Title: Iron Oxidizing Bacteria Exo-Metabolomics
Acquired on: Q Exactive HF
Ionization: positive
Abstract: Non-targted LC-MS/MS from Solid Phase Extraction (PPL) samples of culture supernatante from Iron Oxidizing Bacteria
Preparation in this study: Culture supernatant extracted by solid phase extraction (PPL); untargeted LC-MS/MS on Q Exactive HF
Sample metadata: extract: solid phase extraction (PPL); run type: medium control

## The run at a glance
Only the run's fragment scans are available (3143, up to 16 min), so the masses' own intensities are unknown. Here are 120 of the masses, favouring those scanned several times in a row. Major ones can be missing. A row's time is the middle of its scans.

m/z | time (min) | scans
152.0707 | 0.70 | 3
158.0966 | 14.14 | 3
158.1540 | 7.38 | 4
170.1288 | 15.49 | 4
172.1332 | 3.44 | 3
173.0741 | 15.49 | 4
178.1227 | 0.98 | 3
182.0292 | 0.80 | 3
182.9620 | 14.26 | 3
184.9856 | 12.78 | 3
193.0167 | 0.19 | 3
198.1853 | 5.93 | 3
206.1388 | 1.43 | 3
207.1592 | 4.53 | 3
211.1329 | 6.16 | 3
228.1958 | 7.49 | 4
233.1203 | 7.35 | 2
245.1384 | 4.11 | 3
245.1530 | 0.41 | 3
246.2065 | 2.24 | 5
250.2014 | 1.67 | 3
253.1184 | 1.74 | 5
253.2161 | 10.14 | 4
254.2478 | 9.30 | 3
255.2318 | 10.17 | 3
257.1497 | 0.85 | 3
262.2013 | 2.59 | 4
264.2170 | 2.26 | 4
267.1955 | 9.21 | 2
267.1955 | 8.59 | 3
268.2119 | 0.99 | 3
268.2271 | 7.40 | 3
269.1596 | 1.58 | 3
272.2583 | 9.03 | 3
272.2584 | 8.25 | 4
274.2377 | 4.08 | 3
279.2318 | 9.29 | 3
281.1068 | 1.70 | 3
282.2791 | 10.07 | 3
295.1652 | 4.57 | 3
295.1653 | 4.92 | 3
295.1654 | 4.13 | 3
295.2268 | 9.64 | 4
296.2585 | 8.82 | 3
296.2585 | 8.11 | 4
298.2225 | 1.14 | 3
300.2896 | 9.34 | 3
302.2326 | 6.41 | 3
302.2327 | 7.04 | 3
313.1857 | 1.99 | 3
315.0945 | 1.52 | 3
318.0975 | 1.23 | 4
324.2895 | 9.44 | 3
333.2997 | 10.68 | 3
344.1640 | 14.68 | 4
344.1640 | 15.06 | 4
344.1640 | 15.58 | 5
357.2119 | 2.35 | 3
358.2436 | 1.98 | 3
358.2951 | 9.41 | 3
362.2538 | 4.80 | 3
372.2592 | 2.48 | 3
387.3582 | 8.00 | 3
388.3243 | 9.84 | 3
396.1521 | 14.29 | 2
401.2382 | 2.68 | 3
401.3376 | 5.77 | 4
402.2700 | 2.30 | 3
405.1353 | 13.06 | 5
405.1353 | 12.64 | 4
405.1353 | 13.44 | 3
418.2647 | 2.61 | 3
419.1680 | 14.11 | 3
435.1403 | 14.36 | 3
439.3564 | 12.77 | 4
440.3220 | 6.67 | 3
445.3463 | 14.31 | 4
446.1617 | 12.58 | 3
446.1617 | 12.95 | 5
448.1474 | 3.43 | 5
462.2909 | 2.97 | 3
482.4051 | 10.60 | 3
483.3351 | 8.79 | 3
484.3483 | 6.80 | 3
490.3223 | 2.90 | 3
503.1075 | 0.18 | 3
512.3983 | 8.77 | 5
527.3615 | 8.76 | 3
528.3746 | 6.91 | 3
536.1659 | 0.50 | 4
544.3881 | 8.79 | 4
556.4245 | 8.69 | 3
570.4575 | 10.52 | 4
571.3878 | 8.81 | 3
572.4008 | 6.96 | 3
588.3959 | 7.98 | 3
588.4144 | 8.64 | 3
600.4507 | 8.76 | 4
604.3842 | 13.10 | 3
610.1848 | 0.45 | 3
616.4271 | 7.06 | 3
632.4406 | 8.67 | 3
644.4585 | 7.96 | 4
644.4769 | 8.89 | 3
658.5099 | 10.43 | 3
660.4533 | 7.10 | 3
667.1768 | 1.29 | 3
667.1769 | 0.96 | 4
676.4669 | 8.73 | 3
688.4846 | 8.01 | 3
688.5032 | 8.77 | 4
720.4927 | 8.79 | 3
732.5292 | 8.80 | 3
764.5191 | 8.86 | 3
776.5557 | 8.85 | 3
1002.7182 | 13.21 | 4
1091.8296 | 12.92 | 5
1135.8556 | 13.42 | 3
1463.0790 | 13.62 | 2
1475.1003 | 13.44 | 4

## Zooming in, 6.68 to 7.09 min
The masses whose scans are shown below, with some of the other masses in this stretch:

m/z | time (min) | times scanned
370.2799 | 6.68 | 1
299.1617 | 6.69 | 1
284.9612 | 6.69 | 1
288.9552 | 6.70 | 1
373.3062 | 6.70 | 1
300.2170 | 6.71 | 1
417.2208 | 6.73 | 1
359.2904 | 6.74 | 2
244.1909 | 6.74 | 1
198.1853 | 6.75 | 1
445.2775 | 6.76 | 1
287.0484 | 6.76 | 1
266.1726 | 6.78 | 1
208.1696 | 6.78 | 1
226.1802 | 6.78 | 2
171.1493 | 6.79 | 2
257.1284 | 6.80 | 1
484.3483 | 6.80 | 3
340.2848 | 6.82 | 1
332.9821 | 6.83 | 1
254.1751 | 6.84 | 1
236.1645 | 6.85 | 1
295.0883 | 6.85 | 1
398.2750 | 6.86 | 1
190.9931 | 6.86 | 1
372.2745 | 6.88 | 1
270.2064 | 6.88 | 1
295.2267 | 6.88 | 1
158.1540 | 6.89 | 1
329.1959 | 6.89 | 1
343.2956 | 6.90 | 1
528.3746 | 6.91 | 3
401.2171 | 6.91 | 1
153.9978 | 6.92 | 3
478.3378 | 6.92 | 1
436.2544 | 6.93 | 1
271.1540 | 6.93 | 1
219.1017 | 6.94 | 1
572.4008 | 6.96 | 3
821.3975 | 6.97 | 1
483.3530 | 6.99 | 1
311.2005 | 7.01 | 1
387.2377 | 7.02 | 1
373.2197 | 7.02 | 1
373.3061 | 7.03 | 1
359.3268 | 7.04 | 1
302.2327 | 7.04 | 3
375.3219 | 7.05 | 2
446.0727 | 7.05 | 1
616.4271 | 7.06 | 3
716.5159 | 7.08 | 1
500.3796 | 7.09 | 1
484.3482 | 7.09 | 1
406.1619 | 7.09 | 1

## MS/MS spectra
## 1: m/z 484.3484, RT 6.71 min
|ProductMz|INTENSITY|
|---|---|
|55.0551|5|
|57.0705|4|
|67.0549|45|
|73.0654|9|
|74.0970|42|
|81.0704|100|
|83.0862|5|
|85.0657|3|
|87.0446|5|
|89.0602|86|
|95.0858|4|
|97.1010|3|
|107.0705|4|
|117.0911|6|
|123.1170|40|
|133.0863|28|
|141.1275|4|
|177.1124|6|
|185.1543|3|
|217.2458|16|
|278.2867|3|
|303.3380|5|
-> Formula candidates: C23H50NO9+ 0.75. Assuming C23H50NO9+: fragments: 177.1124 C8H17O4+, 141.1275 C9H17O+, 133.0863 C6H13O3+, 123.1170 C9H15+, 117.0911 C6H13O2+, 89.0602 C4H9O2+, 87.0446 C4H7O2+, 83.0862 C6H11+, 81.0704 C6H9+, 73.0654 C4H9O+, 67.0549 C5H7+, 57.0705 C4H9+, 55.0551 C4H7+. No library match.

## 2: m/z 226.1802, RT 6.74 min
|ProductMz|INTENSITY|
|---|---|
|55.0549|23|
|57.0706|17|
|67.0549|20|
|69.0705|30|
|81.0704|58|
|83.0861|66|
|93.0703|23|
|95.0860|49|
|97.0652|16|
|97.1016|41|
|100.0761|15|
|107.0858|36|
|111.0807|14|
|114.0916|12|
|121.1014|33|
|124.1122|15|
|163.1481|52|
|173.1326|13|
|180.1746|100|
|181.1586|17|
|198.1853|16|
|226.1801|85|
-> Composition C13H24NO2+; not identified further. (p = 1.00).
Peak formulas, by exact mass:
55.0549: C4H7+
57.0706: C4H9+
67.0549: C5H7+
69.0705: C5H9+
81.0704: C6H9+
83.0861: C6H11+
93.0703: C7H9+
95.0860: C7H11+
97.0652: C6H9O+
97.1016: C7H13+
100.0761: C5H10NO+
107.0858: C8H11+
111.0807: C7H11O+
114.0916: C6H12NO+
121.1014: C9H13+
124.1122: C8H14N+
163.1481: C12H19+ (CH5NO2 lost)
173.1326: C13H17+ (2 H2O + NH3 lost)
180.1746: C12H22N+ (CH2O2 lost)
181.1586: C12H21O+ (CH3NO lost)
198.1853: C12H24NO+ (CO lost)
226.1801: precursor

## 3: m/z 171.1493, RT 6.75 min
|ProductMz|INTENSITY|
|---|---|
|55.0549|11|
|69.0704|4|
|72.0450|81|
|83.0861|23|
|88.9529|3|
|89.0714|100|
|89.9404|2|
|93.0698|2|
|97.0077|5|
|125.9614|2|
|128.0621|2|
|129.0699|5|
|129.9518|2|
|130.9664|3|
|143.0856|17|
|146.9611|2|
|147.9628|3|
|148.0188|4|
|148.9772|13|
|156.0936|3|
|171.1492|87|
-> C9H19N2O+; most likely C9H18N2O as [M+H]+. No structure assigned. (p = 0.92).
Peak formulas, by exact mass:
55.0549: C4H7+
72.0450: C3H6NO+ (C6H13N lost)
83.0861: C6H11+ (C3H8N2O lost)
89.0714: C3H9N2O+ (C6H10 lost)
171.1492: precursor
Chance of each structure for C9H18N2O [M+H]+:
3-Cyclohexyl-1,1-dimethylurea, CN(C)C(=O)NC1CCCCC1 50%
not listed 50%

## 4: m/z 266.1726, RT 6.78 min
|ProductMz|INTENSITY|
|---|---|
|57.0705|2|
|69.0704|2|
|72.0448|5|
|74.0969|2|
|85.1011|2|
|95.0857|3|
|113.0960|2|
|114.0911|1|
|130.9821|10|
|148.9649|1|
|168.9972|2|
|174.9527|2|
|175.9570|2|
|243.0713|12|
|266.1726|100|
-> Composition C13H25NNaO3+; not identified further. Another ion of the same compound would help confirm this.

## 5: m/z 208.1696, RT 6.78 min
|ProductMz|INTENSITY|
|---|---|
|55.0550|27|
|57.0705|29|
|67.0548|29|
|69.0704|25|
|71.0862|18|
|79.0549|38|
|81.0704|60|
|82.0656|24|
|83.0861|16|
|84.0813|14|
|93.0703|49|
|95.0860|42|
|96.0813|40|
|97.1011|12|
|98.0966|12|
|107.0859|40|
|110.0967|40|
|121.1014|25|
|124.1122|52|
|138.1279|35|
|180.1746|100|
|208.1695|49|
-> Composition C13H22NO+; not identified further. (p = 0.97).
Peak formulas, by exact mass:
55.0550: C4H7+
57.0705: C4H9+
67.0548: C5H7+
69.0704: C5H9+
71.0862: C5H11+
79.0549: C6H7+
81.0704: C6H9+
82.0656: C5H8N+
83.0861: C6H11+
84.0813: C5H10N+
93.0703: C7H9+
95.0860: C7H11+
96.0813: C6H10N+
97.1011: C7H13+
98.0966: C6H12N+
107.0859: C8H11+
110.0967: C7H12N+ (C6H10O lost)
121.1014: C9H13+ (C4H9NO lost)
124.1122: C8H14N+ (C5H8O lost)
138.1279: C9H16N+ (C4H6O lost)
180.1746: C12H22N+ (CO lost)
208.1695: precursor

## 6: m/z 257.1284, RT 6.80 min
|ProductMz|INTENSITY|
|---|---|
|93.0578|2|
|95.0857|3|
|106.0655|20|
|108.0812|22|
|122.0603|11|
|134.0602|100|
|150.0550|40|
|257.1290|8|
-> Composition C15H17N2O2+; not identified further. (p = 0.99).
Peak formulas, by exact mass:
106.0655: C7H8N+
108.0812: C7H10N+
122.0603: C7H8NO+
134.0602: C8H8NO+
150.0550: C8H8NO2+
257.1290: precursor

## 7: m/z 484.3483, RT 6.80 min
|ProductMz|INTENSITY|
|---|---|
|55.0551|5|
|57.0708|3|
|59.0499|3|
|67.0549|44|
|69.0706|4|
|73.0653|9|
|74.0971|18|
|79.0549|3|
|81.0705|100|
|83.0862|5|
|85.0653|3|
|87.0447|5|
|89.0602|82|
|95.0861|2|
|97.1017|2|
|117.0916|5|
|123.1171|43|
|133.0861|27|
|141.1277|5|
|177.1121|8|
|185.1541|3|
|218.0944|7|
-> Formula candidates: C23H50NO9+ 0.72. Assuming C23H50NO9+: fragments: 177.1121 C8H17O4+, 141.1277 C9H17O+, 133.0861 C6H13O3+, 123.1171 C9H15+, 117.0916 C6H13O2+, 89.0602 C4H9O2+, 87.0447 C4H7O2+, 83.0862 C6H11+, 81.0705 C6H9+, 73.0653 C4H9O+, 69.0706 C5H9+, 67.0549 C5H7+, 55.0551 C4H7+. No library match.

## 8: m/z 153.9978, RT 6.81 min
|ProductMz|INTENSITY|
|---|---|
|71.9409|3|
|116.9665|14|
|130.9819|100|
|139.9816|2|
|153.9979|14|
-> Reads as inorganic or metal-containing ion. (p = 0.80)

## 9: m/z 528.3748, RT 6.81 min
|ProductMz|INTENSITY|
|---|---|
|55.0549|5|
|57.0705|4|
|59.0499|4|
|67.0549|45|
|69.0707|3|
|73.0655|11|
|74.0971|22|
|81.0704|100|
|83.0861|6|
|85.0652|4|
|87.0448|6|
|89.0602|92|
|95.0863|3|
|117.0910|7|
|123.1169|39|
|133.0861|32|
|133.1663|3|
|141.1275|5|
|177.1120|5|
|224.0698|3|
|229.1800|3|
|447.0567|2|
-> Formula candidates: C25H54NO10+ 0.65. Assuming C25H54NO10+: peaks explained: 177.1120 C8H17O4+, 141.1275 C9H17O+, 133.0861 C6H13O3+, 123.1169 C9H15+, 117.0910 C6H13O2+, 89.0602 C4H9O2+, 87.0448 C4H7O2+, 83.0861 C6H11+, 81.0704 C6H9+, 73.0655 C4H9O+, 67.0549 C5H7+, 57.0705 C4H9+, 55.0549 C4H7+. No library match.

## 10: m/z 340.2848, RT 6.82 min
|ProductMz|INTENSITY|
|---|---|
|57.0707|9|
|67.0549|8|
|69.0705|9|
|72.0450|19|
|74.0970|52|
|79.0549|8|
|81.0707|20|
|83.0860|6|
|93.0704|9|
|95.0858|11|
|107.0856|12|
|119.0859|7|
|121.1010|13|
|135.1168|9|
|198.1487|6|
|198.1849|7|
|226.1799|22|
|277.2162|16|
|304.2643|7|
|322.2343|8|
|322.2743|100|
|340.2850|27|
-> Composition C20H38NO3+; not identified further. (p = 1.00).
Peak formulas, by exact mass:
57.0707: C4H9+
67.0549: C5H7+
69.0705: C5H9+
72.0450: C3H6NO+
74.0970: C4H12N+
79.0549: C6H7+
81.0707: C6H9+
83.0860: C6H11+
93.0704: C7H9+
95.0858: C7H11+
107.0856: C8H11+
119.0859: C9H11+
121.1010: C9H13+
135.1168: C10H15+
198.1487: C11H20NO2+
304.2643: C20H34NO+ (2 H2O lost)
322.2743: C20H36NO2+ (H2O lost)
340.2850: precursor
Chance of each structure for C20H37NO3 [M+H]+:
12-hydroxy-1-(oxazetidin-2-yl)octadec-9-en-1-one, CCCCCCC(O)CC=CCCCCCCCC(=O)N1CCO1 6%
not listed 94%

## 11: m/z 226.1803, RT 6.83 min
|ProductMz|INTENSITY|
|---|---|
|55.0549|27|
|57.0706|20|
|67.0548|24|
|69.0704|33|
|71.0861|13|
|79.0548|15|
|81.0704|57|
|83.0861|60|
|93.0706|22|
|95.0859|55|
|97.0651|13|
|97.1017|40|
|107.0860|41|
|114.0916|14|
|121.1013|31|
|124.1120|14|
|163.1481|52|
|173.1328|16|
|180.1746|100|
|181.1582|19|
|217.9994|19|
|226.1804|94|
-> Composition C13H24NO2+; not identified further. (p = 1.00).
Peak formulas, by exact mass:
55.0549: C4H7+
57.0706: C4H9+
67.0548: C5H7+
69.0704: C5H9+
71.0861: C5H11+
79.0548: C6H7+
81.0704: C6H9+
83.0861: C6H11+
93.0706: C7H9+
95.0859: C7H11+
97.0651: C6H9O+
97.1017: C7H13+
107.0860: C8H11+
114.0916: C6H12NO+
121.1013: C9H13+
124.1120: C8H14N+
163.1481: C12H19+ (CH5NO2 lost)
173.1328: C13H17+ (2 H2O + NH3 lost)
180.1746: C12H22N+ (CH2O2 lost)
226.1804: precursor
Chance of each structure:
13-amino-13-oxotridecanoic acid, NC(=O)CCCCCCCCCCCC(=O)O as [M+H-H2O]+ (in silico) 9%
azacyclotetradecane-2,14-dione, O=C1CCCCCCCCCCCC(=O)N1 as [M+H]+ 3%
12-(methylamino)-12-oxododecanoic acid, CNC(=O)CCCCCCCCCCC(=O)O as [M+H-H2O]+ 3%
not listed 85%

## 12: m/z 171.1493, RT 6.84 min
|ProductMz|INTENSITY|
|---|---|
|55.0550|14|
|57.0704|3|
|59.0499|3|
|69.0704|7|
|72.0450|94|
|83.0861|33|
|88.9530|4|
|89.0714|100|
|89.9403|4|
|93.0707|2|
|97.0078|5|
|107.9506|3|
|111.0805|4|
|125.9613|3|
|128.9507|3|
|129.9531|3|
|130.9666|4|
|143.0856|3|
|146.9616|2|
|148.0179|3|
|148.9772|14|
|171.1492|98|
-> C9H19N2O+; most likely C9H18N2O as [M+H]+. No structure assigned. (p = 0.92).
Peak formulas, by exact mass:
55.0550: C4H7+
69.0704: C5H9+
72.0450: C3H6NO+ (C6H13N lost)
83.0861: C6H11+ (C3H8N2O lost)
89.0714: C3H9N2O+ (C6H10 lost)
171.1492: precursor
Chance of each structure for C9H18N2O [M+H]+:
3-Cyclohexyl-1,1-dimethylurea, CN(C)C(=O)NC1CCCCC1 50%
not listed 50%

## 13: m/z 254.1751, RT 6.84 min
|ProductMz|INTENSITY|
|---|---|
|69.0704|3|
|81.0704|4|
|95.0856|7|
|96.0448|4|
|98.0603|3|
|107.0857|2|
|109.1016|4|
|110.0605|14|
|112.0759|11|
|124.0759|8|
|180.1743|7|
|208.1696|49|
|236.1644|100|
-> C14H24NO3+; most likely C14H23NO3 as [M+H]+. No structure assigned. (p = 0.84).
Peak formulas, by exact mass:
95.0856: C7H11+
110.0605: C6H8NO+
112.0759: C6H10NO+
124.0759: C7H10NO+
208.1696: C13H22NO+ (CH2O2 lost)
236.1644: C14H22NO2+ (H2O lost)

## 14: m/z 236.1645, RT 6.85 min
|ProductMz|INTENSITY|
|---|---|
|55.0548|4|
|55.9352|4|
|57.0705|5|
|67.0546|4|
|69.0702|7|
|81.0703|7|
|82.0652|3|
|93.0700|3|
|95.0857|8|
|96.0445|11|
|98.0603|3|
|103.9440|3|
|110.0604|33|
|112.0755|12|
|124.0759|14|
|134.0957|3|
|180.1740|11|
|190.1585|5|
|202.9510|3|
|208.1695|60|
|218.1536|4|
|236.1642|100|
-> Elutes with scan 13, and together they fit one molecule, C14H23NO3, as [M+H]+ there and [M+H-H2O]+ here. That would make the ion C14H22NO2+.
Peak formulas, by exact mass:
55.0548: C4H7+
57.0705: C4H9+
67.0546: C5H7+
69.0702: C5H9+
81.0703: C6H9+
82.0652: C5H8N+
93.0700: C7H9+
95.0857: C7H11+
96.0445: C5H6NO+
98.0603: C5H8NO+
110.0604: C6H8NO+
112.0755: C6H10NO+
124.0759: C7H10NO+
208.1695: C13H22NO+ (CO lost)
236.1642: precursor
Chance of each structure for C14H23NO3 [M+H-H2O]+:
Myxofacycline B, CCCCCCCc1cc(CCCC(=O)O)no1 17%
4-[[(E)-dec-1-enyl]amino]-4-oxobut-2-enoic acid, CCCCCCCCC=CNC(=O)C=CC(=O)O 4%
not listed 79%

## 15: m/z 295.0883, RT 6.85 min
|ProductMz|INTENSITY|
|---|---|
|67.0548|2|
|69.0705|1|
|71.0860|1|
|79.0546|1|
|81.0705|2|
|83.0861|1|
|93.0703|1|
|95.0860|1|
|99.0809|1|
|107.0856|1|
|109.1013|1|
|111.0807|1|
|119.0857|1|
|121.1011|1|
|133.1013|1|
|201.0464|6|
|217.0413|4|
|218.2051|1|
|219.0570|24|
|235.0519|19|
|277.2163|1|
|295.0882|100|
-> [M+H]+ of C18H15O2P; best candidate, uncertain: O=P(Oc1ccccc1)(c1ccccc1)c1ccccc1. (p = 0.69).
Peak formulas, by exact mass:
217.0413: C12H10O2P+ (C6H6 lost)
219.0570: C12H12O2P+ (C6H4 lost)
295.0882: precursor
Chance of each structure for C18H15O2P [M+H]+:
O=P(Oc1ccccc1)(c1ccccc1)c1ccccc1 69%
not listed 31%

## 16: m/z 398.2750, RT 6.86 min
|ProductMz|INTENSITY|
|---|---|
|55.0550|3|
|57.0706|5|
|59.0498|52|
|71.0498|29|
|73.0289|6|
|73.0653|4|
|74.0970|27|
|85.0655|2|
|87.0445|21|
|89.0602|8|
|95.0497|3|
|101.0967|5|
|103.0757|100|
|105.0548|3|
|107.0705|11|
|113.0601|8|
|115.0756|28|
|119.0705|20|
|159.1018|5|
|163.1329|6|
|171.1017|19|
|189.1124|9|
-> Ion formula probably C18H40NO8+. (p = 0.60).
Peak formulas, by exact mass:
57.0706: C4H9+
59.0498: C3H7O+
71.0498: C4H7O+
73.0289: C3H5O2+
73.0653: C4H9O+
74.0970: C4H12N+
87.0445: C4H7O2+
89.0602: C4H9O2+
101.0967: C6H13O+
103.0757: C5H11O2+
107.0705: C4H11O3+
113.0601: C6H9O2+
115.0756: C6H11O2+
119.0705: C5H11O3+
159.1018: C8H15O3+
163.1329: C8H19O3+
171.1017: C9H15O3+
189.1124: C9H17O4+

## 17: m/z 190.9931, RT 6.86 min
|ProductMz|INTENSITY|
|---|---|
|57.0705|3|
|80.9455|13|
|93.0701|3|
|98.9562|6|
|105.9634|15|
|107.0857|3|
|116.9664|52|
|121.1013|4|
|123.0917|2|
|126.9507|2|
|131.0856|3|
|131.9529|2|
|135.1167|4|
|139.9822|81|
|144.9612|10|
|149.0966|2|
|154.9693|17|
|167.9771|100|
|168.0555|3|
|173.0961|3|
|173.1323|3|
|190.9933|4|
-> Reads as inorganic or metal-containing ion. (p = 0.80)

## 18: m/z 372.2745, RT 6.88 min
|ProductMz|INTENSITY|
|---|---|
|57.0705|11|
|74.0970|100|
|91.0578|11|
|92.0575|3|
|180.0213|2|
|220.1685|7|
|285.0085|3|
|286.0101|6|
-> Ion formula probably C20H38NO5+. (p = 0.60).
Peak formulas, by exact mass:
57.0705: C4H9+
74.0970: C4H12N+

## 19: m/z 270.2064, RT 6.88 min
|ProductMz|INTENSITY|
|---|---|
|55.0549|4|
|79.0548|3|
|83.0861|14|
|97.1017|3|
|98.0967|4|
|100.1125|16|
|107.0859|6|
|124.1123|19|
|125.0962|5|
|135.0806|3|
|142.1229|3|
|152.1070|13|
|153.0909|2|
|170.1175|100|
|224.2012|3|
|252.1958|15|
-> C15H28NO3+; most likely C15H27NO3 as [M+H]+. No structure assigned. (p = 0.98).
Peak formulas, by exact mass:
55.0549: C4H7+
83.0861: C6H11+
100.1125: C6H14N+
107.0859: C8H11+
124.1123: C8H14N+
125.0962: C8H13O+
152.1070: C9H14NO+
170.1175: C9H16NO2+
252.1958: C15H26NO2+ (H2O lost)

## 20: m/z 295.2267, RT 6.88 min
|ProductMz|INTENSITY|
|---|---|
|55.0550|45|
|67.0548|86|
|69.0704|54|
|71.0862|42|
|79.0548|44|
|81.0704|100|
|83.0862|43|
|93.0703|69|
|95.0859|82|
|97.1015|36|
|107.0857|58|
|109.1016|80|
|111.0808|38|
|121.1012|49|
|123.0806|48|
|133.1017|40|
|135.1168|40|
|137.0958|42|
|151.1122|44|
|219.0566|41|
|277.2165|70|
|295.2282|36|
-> Composition C18H31O3+; not identified further. (p = 1.00).
Peak formulas, by exact mass:
55.0550: C4H7+
67.0548: C5H7+
69.0704: C5H9+
71.0862: C5H11+
79.0548: C6H7+
81.0704: C6H9+
83.0862: C6H11+
93.0703: C7H9+
95.0859: C7H11+
97.1015: C7H13+
107.0857: C8H11+
109.1016: C8H13+
111.0808: C7H11O+
121.1012: C9H13+
123.0806: C8H11O+
133.1017: C10H13+
135.1168: C10H15+
137.0958: C9H13O+
151.1122: C10H15O+
277.2165: C18H29O2+ (H2O lost)
295.2282: precursor

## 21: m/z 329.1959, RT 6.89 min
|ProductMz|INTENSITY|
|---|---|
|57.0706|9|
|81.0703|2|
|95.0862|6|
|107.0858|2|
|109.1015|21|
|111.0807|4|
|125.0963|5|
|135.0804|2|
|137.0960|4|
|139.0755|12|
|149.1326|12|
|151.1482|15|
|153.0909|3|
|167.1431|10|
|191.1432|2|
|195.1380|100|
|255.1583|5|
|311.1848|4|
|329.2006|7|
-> C17H29O6+; most likely C17H28O6 as [M+H]+. No structure assigned. (p = 0.80).
Peak formulas, by exact mass:
57.0706: C4H9+
95.0862: C7H11+
109.1015: C8H13+
125.0963: C8H13O+
137.0960: C9H13O+
139.0755: C8H11O2+
149.1326: C11H17+
151.1482: C11H19+
167.1431: C11H19O+
195.1380: C12H19O2+
329.2006: precursor

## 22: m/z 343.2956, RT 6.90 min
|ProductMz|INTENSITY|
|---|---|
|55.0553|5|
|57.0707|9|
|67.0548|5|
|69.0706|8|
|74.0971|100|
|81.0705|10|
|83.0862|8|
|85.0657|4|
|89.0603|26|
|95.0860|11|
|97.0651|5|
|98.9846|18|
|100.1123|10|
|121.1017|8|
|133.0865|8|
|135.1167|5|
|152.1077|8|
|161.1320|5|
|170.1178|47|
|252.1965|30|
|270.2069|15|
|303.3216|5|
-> Ion formula probably C19H39N2O3+. (p = 0.84).
Peak formulas, by exact mass:
55.0553: C4H7+
57.0707: C4H9+
67.0548: C5H7+
69.0706: C5H9+
74.0971: C4H12N+
81.0705: C6H9+
83.0862: C6H11+
85.0657: C5H9O+
95.0860: C7H11+
97.0651: C6H9O+
100.1123: C6H14N+
121.1017: C9H13+
135.1167: C10H15+
152.1077: C9H14NO+
170.1178: C9H16NO2+
270.2069: C15H28NO3+ (C4H11N lost)

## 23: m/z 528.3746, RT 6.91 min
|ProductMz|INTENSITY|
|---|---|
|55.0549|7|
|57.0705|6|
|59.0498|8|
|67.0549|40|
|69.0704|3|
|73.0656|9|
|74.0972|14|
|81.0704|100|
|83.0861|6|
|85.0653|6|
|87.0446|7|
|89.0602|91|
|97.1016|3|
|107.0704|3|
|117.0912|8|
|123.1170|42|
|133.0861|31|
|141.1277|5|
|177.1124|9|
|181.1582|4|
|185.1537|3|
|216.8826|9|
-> Formula candidates: C25H54NO10+ 0.73. Assuming C25H54NO10+: fragments: 177.1124 C8H17O4+, 141.1277 C9H17O+, 133.0861 C6H13O3+, 123.1170 C9H15+, 117.0912 C6H13O2+, 89.0602 C4H9O2+, 87.0446 C4H7O2+, 85.0653 C5H9O+, 83.0861 C6H11+, 81.0704 C6H9+, 73.0656 C4H9O+, 67.0549 C5H7+, 59.0498 C3H7O+, 57.0705 C4H9+, 55.0549 C4H7+. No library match.

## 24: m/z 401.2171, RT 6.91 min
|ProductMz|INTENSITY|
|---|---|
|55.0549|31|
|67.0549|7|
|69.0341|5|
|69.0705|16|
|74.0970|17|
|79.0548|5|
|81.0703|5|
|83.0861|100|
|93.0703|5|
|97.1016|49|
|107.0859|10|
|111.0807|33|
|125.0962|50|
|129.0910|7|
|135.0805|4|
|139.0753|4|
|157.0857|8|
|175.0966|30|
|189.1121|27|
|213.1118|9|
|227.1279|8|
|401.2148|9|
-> Ion formula probably C20H33O8+. (p = 0.70).
Peak formulas, by exact mass:
55.0549: C4H7+
67.0549: C5H7+
69.0341: C4H5O+
69.0705: C5H9+
79.0548: C6H7+
81.0703: C6H9+
83.0861: C6H11+
93.0703: C7H9+
97.1016: C7H13+
107.0859: C8H11+
111.0807: C7H11O+
125.0962: C8H13O+
129.0910: C7H13O2+
135.0805: C9H11O+
157.0857: C8H13O3+
175.0966: C8H15O4+
189.1121: C9H17O4+
227.1279: C12H19O4+
401.2148: precursor

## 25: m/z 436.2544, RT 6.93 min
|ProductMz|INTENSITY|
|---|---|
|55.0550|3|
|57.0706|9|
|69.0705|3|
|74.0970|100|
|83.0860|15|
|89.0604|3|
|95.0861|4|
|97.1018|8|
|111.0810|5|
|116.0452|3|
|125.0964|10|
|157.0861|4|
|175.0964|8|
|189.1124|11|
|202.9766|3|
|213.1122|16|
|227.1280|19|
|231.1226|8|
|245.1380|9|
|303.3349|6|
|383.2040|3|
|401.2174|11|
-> Ion formula probably C20H38NO9+. This spectrum alone may not be enough to confirm it. (p = 0.75).
Peak formulas, by exact mass:
57.0706: C4H9+
83.0860: C6H11+
97.1018: C7H13+
111.0810: C7H11O+
125.0964: C8H13O+
175.0964: C8H15O4+
189.1124: C9H17O4+
213.1122: C11H17O4+
227.1280: C12H19O4+
231.1226: C11H19O5+
401.2174: C20H33O8+ (H2O + NH3 lost)

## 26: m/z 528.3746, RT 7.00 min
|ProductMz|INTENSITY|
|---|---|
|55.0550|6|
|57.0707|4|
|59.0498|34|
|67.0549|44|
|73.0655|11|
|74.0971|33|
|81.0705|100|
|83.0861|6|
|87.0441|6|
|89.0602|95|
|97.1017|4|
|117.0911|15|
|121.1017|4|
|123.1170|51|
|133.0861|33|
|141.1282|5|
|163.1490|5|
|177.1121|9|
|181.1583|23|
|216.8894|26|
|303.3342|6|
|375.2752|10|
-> Ion formula probably C25H54NO10+. This spectrum alone may not be enough to confirm it. (p = 0.54).
Peak formulas, by exact mass:
55.0550: C4H7+
57.0707: C4H9+
59.0498: C3H7O+
67.0549: C5H7+
73.0655: C4H9O+
81.0705: C6H9+
83.0861: C6H11+
87.0441: C4H7O2+
89.0602: C4H9O2+
97.1017: C7H13+
117.0911: C6H13O2+
121.1017: C9H13+
123.1170: C9H15+
133.0861: C6H13O3+
141.1282: C9H17O+
163.1490: C12H19+
177.1121: C8H17O4+

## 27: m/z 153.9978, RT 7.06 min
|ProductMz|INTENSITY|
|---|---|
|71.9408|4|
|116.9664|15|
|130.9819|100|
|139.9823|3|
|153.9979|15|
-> Reads as inorganic or metal-containing ion. (p = 0.80)

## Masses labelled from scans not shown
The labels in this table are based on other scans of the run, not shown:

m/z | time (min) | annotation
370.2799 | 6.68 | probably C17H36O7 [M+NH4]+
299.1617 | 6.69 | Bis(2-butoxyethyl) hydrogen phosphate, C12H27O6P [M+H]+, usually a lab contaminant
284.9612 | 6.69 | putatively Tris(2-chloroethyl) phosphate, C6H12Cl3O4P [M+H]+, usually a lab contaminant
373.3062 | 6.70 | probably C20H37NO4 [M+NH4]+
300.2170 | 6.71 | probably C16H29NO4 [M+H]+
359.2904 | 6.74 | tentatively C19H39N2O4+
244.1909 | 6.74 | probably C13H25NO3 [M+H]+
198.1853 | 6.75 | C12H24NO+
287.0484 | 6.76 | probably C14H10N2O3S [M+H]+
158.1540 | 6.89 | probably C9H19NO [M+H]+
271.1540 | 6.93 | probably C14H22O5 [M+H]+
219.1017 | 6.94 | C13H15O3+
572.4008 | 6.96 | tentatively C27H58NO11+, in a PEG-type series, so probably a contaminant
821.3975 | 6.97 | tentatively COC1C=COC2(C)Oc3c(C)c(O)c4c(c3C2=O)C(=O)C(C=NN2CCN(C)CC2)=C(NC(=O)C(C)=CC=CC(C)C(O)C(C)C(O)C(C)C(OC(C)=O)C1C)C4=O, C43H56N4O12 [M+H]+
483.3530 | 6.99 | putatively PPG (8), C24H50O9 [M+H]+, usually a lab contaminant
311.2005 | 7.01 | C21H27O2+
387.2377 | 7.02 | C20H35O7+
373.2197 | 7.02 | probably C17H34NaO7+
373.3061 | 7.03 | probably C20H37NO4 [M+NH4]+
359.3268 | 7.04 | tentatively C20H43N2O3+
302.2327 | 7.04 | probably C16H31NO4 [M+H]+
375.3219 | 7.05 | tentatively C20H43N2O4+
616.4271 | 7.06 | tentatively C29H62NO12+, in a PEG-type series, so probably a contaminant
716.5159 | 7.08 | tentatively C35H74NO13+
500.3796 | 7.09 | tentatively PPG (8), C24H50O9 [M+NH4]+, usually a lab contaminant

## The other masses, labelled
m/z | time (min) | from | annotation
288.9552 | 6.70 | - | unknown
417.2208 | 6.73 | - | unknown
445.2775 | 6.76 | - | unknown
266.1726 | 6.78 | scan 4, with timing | probably [M+Na]+ of the molecule that gives 244.1909 (C13H25NO3)
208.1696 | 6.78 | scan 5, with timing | probably [M+H-2H2O]+ of the molecule that gives 244.1909 (C13H25NO3)
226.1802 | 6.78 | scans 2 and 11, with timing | probably [M+H-H2O]+ of the molecule that gives 244.1909 (C13H25NO3)
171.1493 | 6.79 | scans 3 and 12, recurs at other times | probably C9H18N2O [M+H]+ (perhaps background, or a peak's tail)
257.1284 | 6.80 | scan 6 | C15H17N2O2+
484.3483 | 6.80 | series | likely a PEG-type polymer or detergent, in a series with steps of C2H4O
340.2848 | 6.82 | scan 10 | C20H38NO3+
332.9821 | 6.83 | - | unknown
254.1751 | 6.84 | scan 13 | probably C14H23NO3 [M+H]+
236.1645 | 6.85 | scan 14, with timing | probably [M+H-H2O]+ of the molecule that gives 254.1751 (C14H23NO3)
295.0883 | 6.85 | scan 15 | tentatively O=P(Oc1ccccc1)(c1ccccc1)c1ccccc1, C18H15O2P [M+H]+, usually a lab contaminant
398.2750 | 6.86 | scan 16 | tentatively C18H40NO8+
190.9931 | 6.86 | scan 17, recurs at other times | probably an inorganic or metal-containing ion (perhaps background, or a peak's tail)
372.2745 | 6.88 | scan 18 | tentatively C20H38NO5+
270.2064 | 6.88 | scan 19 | probably C15H27NO3 [M+H]+
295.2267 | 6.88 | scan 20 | C18H31O3+
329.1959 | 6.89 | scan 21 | probably C17H28O6 [M+H]+
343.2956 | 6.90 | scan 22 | tentatively C19H39N2O3+
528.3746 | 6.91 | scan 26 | tentatively C25H54NO10+, in a PEG-type series, so probably a contaminant
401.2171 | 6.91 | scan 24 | tentatively C20H33O8+
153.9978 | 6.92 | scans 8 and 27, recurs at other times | probably an inorganic or metal-containing ion (perhaps background, or a peak's tail)
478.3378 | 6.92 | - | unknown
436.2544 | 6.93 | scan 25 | tentatively C20H38NO9+
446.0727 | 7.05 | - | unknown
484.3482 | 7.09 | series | likely a PEG-type polymer or detergent, in a series with steps of C2H4O
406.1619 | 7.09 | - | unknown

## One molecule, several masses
- At 6.74 min, 4 masses probably come from one molecule, C13H25NO3: 244.1909 [M+H]+, 266.1726 [M+Na]+, 226.1802 [M+H-H2O]+ and 208.1696 [M+H-2H2O]+.
- At 6.84 min, 2 masses probably come from one molecule, C14H23NO3: 254.1751 [M+H]+ and 236.1645 [M+H-H2O]+.